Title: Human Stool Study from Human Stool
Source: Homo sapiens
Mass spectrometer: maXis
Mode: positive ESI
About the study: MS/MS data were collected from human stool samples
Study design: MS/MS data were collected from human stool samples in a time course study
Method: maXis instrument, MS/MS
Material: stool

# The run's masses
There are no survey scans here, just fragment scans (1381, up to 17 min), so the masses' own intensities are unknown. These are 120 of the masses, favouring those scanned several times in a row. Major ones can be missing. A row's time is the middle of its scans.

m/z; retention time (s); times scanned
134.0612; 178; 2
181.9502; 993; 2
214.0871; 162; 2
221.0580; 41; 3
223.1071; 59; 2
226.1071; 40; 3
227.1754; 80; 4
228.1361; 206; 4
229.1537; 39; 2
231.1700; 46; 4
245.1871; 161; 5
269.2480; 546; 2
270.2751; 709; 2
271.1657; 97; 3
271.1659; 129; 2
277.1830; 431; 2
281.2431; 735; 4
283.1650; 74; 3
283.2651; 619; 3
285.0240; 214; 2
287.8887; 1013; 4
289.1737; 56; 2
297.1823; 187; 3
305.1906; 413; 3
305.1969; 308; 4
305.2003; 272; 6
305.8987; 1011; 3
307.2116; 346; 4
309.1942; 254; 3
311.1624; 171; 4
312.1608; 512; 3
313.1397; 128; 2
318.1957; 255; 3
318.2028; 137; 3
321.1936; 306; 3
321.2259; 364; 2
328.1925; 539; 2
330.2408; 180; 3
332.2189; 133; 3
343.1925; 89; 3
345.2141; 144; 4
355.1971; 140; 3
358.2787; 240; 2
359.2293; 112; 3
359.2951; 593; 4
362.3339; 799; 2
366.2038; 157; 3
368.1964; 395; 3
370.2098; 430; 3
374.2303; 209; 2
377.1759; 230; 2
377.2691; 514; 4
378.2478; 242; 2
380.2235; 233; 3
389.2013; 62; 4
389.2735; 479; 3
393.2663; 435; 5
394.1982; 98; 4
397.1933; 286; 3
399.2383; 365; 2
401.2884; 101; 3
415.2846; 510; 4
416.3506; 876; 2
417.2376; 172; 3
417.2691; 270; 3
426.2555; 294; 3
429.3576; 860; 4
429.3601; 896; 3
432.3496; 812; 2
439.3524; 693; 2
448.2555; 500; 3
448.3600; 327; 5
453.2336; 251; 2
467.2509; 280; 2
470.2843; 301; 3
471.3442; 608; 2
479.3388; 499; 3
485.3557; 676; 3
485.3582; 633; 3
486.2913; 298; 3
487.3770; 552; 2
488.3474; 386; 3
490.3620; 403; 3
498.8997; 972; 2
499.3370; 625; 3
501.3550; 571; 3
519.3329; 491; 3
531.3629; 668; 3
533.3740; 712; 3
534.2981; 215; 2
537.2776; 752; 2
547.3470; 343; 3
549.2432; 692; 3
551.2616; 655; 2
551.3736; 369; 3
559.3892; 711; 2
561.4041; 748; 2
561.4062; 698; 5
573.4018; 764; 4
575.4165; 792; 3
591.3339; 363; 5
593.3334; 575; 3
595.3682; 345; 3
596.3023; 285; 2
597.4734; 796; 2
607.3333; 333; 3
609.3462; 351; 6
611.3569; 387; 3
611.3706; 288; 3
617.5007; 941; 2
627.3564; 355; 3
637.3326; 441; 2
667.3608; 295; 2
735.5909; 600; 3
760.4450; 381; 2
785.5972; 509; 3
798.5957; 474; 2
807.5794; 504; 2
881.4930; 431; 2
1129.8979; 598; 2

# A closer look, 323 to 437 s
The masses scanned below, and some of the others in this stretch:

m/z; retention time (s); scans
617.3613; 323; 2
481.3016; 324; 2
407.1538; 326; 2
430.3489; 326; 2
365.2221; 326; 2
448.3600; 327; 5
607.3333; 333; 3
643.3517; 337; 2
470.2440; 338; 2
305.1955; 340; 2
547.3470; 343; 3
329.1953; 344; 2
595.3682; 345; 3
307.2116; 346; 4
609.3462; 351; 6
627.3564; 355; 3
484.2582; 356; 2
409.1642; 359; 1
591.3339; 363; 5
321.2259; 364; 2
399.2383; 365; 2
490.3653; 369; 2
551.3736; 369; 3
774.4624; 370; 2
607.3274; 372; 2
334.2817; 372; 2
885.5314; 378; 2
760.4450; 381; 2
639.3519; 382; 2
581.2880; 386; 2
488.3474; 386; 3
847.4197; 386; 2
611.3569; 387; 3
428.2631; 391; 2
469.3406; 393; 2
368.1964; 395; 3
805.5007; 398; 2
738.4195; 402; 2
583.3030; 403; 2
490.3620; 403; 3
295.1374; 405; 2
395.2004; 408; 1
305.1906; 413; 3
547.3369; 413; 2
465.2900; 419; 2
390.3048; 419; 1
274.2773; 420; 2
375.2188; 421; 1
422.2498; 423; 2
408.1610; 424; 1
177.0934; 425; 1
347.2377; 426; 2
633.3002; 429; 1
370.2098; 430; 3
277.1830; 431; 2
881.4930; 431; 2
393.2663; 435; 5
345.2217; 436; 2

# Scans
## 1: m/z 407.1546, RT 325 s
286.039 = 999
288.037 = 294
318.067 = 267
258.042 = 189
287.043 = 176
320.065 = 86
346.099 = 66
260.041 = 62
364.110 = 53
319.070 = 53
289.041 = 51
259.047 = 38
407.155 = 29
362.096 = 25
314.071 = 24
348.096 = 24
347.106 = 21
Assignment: Reads as metal adduct ion. Estimated probability 0.51.

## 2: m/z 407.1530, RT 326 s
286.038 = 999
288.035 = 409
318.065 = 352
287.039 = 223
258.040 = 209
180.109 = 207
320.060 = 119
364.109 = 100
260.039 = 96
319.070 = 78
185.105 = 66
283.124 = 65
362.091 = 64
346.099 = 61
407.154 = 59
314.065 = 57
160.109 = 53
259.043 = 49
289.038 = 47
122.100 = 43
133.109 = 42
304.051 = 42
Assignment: Reads as metal adduct ion. Estimated probability 0.51.

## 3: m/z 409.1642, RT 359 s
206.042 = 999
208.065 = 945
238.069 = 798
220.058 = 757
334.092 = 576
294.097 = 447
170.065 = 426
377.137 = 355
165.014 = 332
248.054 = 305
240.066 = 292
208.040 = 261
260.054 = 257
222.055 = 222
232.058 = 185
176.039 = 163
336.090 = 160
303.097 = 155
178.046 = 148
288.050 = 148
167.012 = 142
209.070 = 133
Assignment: Reads as metal adduct ion. Estimated probability 0.68.

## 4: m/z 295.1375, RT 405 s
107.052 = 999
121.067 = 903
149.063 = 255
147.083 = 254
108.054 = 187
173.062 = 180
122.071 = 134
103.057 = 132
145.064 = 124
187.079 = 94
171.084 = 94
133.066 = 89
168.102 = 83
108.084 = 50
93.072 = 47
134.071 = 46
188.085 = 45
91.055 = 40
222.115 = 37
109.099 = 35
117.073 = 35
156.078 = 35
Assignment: Best ion formula, uncertain: C19H19O3+. A better scan would help confirm this. Some main peaks are unassigned, so the spectrum may be mixed.

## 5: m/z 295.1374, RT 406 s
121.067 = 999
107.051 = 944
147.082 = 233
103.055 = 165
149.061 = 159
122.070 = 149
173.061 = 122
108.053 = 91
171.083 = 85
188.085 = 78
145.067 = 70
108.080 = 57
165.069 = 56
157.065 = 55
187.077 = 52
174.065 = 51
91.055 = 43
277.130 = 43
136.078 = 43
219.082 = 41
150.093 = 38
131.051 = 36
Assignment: Assigned product ions: 121.067 C8H9O+, 107.051 C7H7O+. C19H19O3+; most likely C19H18O3 as [M+H]+. No structure assigned. Estimated probability 0.71.

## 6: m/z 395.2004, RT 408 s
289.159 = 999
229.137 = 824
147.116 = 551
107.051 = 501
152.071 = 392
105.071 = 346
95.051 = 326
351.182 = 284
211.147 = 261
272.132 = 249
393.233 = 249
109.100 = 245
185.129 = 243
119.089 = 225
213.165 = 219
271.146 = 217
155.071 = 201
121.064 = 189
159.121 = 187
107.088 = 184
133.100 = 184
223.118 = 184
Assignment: Best ion formula, uncertain: C20H31N2O4S+. A better scan would help confirm this. Estimated probability 0.70.

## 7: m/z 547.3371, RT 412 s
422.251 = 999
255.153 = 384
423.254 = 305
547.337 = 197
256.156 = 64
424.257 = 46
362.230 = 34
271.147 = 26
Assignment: Best ion formula, uncertain: C24H51O13+. A better scan would help confirm this. Some main peaks are unassigned, so the spectrum may be mixed.

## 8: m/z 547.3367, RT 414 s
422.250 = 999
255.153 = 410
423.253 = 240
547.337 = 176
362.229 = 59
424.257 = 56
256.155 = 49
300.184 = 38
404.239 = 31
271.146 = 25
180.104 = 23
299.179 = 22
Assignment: C32H43N4O4+; most likely C32H42N4O4 as [M+H]+. No structure assigned. Estimated probability 0.80.

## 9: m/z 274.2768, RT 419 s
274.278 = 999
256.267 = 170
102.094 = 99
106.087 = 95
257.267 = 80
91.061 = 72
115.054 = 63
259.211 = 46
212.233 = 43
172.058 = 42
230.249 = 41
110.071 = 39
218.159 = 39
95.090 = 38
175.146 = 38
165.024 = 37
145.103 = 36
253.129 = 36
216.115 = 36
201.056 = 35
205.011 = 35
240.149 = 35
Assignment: Neutral losses: H2O to 256.267. Composition C16H36NO2+; not identified further. A better scan would help confirm this.

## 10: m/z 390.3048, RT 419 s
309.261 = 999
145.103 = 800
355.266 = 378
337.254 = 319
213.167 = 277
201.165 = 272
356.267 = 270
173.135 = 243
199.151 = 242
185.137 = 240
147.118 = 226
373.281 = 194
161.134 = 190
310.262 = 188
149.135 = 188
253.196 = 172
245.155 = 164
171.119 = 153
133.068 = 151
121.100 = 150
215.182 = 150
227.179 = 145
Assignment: Peaks explained: 355.266 C24H35O2+, 337.254 C24H33O+, 309.261 C23H33+, 145.103 C11H13+. Composition C24H40NO3+; not identified further. Estimated probability 0.98.
Ranked candidates:
  CC(CCC(=O)O)C1CCC2C3=CCC4CCCCC4(C)C3CC(=O)C21C as [M+NH4]+ (in silico) 0.07
  CC(CCC(=O)O)C1CCC2C3CCC4CC(N)CCC4(C)C3CC(=O)C12C as [M+H]+ (in silico) 0.03
  other 0.90

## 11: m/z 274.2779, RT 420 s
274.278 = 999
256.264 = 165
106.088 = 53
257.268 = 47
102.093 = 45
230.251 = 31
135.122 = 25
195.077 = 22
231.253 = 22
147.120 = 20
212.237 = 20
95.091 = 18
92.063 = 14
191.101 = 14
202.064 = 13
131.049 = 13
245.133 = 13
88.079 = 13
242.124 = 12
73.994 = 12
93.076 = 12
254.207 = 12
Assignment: Neutral losses: H2O to 256.264. C16H36NO2+; most likely C16H35NO2 as [M+H]+. No structure assigned. A better scan would help confirm this. Estimated probability 0.78.
Ranked candidates:
  Palmitic acid, CCCCCCCCCCCCCCCC(=O)O as [M+NH4]+ 0.16
  Lauryldiethanolamine, CCCCCCCCCCCCN(CCO)CCO as [M+H]+ 0.07
  other 0.77

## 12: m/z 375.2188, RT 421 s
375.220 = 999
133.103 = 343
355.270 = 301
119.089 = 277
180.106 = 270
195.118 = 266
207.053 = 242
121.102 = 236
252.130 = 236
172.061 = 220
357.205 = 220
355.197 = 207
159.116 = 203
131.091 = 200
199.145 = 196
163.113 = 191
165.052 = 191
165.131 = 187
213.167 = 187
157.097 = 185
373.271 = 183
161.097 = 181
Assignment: Neutral losses: H2O to 357.205, C6H10O5 to 213.167. Best ion formula, uncertain: C20H32NaO5+. A better scan would help confirm this.

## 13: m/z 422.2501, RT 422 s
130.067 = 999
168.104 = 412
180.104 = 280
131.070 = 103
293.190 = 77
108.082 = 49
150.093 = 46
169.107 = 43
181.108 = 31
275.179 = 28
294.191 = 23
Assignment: Assigned product ions: 180.104 C10H14NO2+, 168.104 C9H14NO2+, 130.067 C9H8N+. C25H32N3O3+; most likely C25H31N3O3 as [M+H]+. No structure assigned. Estimated probability 0.90.

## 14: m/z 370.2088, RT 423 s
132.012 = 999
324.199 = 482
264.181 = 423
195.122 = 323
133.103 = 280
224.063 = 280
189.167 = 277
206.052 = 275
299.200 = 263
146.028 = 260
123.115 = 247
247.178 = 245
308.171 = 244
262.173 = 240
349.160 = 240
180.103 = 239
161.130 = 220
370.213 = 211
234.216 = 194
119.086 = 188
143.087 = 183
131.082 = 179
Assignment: Best ion formula, uncertain: C19H32NO4S+. A better scan would help confirm this. Estimated probability 0.72.

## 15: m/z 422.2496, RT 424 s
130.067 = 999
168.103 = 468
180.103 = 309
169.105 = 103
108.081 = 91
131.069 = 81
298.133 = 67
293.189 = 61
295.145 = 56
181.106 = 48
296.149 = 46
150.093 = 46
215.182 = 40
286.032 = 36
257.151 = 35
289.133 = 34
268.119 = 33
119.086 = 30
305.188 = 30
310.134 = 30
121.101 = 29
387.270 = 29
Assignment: Assigned ions: 295.145 C18H19N2O2+, 180.103 C10H14NO2+, 168.103 C9H14NO2+, 150.093 C9H12NO+, 130.067 C9H8N+, 108.081 C7H10N+. C25H32N3O3+; most likely C25H31N3O3 as [M+H]+. No structure assigned. Estimated probability 0.87.

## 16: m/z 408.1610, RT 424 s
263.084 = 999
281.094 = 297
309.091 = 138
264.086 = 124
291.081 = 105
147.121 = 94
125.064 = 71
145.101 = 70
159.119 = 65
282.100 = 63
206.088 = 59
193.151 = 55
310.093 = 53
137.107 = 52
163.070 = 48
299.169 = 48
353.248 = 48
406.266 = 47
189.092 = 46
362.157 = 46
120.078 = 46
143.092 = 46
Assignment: Best ion formula, uncertain: C22H22N3O5+. A better scan would help confirm this. Estimated probability 0.73.
Ranked candidates for C22H21N3O5 [M+H]+:
  CC(C)C(NC(=O)c1cc2c([nH]c3ccccc32)c(-c2ccc(CO)o2)n1)C(=O)O (in silico) 0.13
  other 0.87

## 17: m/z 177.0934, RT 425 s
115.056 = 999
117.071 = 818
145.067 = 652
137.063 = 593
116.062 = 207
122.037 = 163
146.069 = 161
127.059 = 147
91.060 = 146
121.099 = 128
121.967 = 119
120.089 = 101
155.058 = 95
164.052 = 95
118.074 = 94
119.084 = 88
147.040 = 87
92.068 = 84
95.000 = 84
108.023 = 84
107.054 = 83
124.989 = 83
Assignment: Neutral losses: CH4O to 145.067, C2H4O2 to 117.071. Fragment formulas: 117.071 C9H9+, 115.056 C9H7+. Composition C11H13O2+; not identified further.

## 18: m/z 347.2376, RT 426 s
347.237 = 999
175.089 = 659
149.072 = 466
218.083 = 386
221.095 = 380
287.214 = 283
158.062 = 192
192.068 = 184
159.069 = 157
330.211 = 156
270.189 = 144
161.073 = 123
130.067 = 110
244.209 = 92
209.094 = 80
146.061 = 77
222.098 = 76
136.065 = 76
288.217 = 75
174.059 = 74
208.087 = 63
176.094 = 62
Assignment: Neutral losses: NH3 to 330.211, C2H4O2 to 287.214. C20H31N2O3+; most likely C20H30N2O3 as [M+H]+. No structure assigned. A better scan would help confirm this. Estimated probability 0.73.

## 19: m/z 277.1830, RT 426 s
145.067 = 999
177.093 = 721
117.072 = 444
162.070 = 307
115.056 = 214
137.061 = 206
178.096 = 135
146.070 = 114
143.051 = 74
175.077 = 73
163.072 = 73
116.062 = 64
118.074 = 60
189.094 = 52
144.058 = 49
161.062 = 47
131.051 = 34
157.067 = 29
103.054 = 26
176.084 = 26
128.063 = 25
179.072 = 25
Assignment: Assigned ions: 177.093 C11H13O2+, 145.067 C10H9O+, 117.072 C9H9+. Likely 6-Gingerol, CCCCCC(O)CC(=O)CCc1ccc(O)c(OC)c1 (C17H26O4, [M+H-H2O]+). Estimated probability 0.75. Class: Phenols.
Ranked candidates for C17H26O4 [M+H-H2O]+:
  6-Gingerol, CCCCCC(O)CC(=O)CCc1ccc(O)c(OC)c1 0.75
  other 0.25

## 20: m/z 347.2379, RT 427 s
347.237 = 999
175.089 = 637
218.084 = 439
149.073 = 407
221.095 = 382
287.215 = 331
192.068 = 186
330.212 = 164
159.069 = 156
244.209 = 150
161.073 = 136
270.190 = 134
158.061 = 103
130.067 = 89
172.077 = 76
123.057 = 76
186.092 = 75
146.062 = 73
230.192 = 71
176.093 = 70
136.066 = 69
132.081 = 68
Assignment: Neutral losses: NH3 to 330.212, C2H4O2 to 287.215. C20H31N2O3+; most likely C20H30N2O3 as [M+H]+. No structure assigned. A better scan would help confirm this. Estimated probability 0.72.

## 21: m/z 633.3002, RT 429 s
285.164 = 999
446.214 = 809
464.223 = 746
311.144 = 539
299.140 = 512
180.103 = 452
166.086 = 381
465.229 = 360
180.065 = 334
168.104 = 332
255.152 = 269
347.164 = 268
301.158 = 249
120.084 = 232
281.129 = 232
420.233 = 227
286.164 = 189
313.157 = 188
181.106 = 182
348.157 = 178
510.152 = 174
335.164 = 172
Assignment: Composition C34H41N4O8+; not identified further. Estimated probability 0.92.

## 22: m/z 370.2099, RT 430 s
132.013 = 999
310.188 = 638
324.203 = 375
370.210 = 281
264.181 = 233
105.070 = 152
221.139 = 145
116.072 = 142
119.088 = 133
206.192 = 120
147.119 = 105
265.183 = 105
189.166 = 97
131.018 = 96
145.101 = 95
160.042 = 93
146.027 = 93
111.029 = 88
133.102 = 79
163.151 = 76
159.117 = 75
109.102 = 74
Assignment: Neutral losses: CH2O2 to 324.203, C2H4O2 to 310.188. Best ion formula, uncertain: C19H32NO4S+. A better scan would help confirm this. Estimated probability 0.69.

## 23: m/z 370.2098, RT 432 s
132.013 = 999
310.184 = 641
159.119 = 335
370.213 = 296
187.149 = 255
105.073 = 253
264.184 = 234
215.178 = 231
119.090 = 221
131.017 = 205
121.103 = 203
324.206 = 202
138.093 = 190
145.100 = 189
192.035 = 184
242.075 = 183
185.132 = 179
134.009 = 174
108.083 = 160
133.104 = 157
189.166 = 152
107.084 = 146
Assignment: Neutral losses: CH2O2 to 324.206. Best ion formula, uncertain: C19H32NO4S+. A better scan would help confirm this. Estimated probability 0.73.

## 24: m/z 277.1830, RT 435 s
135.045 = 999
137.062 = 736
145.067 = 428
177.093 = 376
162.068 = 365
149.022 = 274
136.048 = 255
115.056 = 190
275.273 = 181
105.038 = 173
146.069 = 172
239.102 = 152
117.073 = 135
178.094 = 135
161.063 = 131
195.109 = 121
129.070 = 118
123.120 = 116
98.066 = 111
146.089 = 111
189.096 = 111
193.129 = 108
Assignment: C17H25O3+; most likely C17H24O3 as [M+H]+. No structure assigned. A better scan would help confirm this. Estimated probability 0.75.
Ranked candidates for C17H24O3 [M+H]+:
  shogaol, CCCCCC=CC(=O)CCc1ccc(O)c(OC)c1 0.22
  other 0.78

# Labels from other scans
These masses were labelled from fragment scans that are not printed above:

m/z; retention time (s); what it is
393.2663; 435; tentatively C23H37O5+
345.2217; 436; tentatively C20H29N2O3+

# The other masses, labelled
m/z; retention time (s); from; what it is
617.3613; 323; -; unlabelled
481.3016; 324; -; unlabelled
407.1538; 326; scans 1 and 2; probably a metal adduct ion
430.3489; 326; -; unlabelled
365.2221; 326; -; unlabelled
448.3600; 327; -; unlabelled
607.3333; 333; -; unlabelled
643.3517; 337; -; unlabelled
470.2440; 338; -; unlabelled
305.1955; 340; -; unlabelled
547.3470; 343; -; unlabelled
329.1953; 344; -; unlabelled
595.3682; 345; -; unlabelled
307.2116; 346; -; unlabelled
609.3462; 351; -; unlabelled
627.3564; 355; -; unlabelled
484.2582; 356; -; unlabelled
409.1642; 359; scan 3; probably a metal adduct ion
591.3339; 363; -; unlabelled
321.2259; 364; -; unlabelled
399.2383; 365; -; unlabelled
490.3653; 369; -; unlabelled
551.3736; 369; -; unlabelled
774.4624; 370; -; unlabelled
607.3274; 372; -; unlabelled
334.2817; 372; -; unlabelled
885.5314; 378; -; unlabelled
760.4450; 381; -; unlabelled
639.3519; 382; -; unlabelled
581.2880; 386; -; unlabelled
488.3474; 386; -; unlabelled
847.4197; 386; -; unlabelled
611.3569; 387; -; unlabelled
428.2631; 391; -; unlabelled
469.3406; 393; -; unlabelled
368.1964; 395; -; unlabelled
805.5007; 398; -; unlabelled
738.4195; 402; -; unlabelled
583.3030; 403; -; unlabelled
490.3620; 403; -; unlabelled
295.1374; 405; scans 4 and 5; probably C19H18O3 [M+H]+
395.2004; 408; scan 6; tentatively C20H31N2O4S+
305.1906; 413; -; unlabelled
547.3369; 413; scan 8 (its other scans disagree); probably C32H42N4O4 [M+H]+
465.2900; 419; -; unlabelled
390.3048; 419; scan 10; C24H40NO3+
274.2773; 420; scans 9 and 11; probably C16H35NO2 [M+H]+
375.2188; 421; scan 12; tentatively C20H32NaO5+
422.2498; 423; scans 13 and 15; probably C25H31N3O3 [M+H]+
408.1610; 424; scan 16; tentatively C22H22N3O5+
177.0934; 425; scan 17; probably C11H13O2+
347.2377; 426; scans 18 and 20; probably C20H30N2O3 [M+H]+
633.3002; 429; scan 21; C34H41N4O8+
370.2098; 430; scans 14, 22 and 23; tentatively C19H32NO4S+
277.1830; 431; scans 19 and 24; likely 6-Gingerol, C17H26O4 [M+H-H2O]+
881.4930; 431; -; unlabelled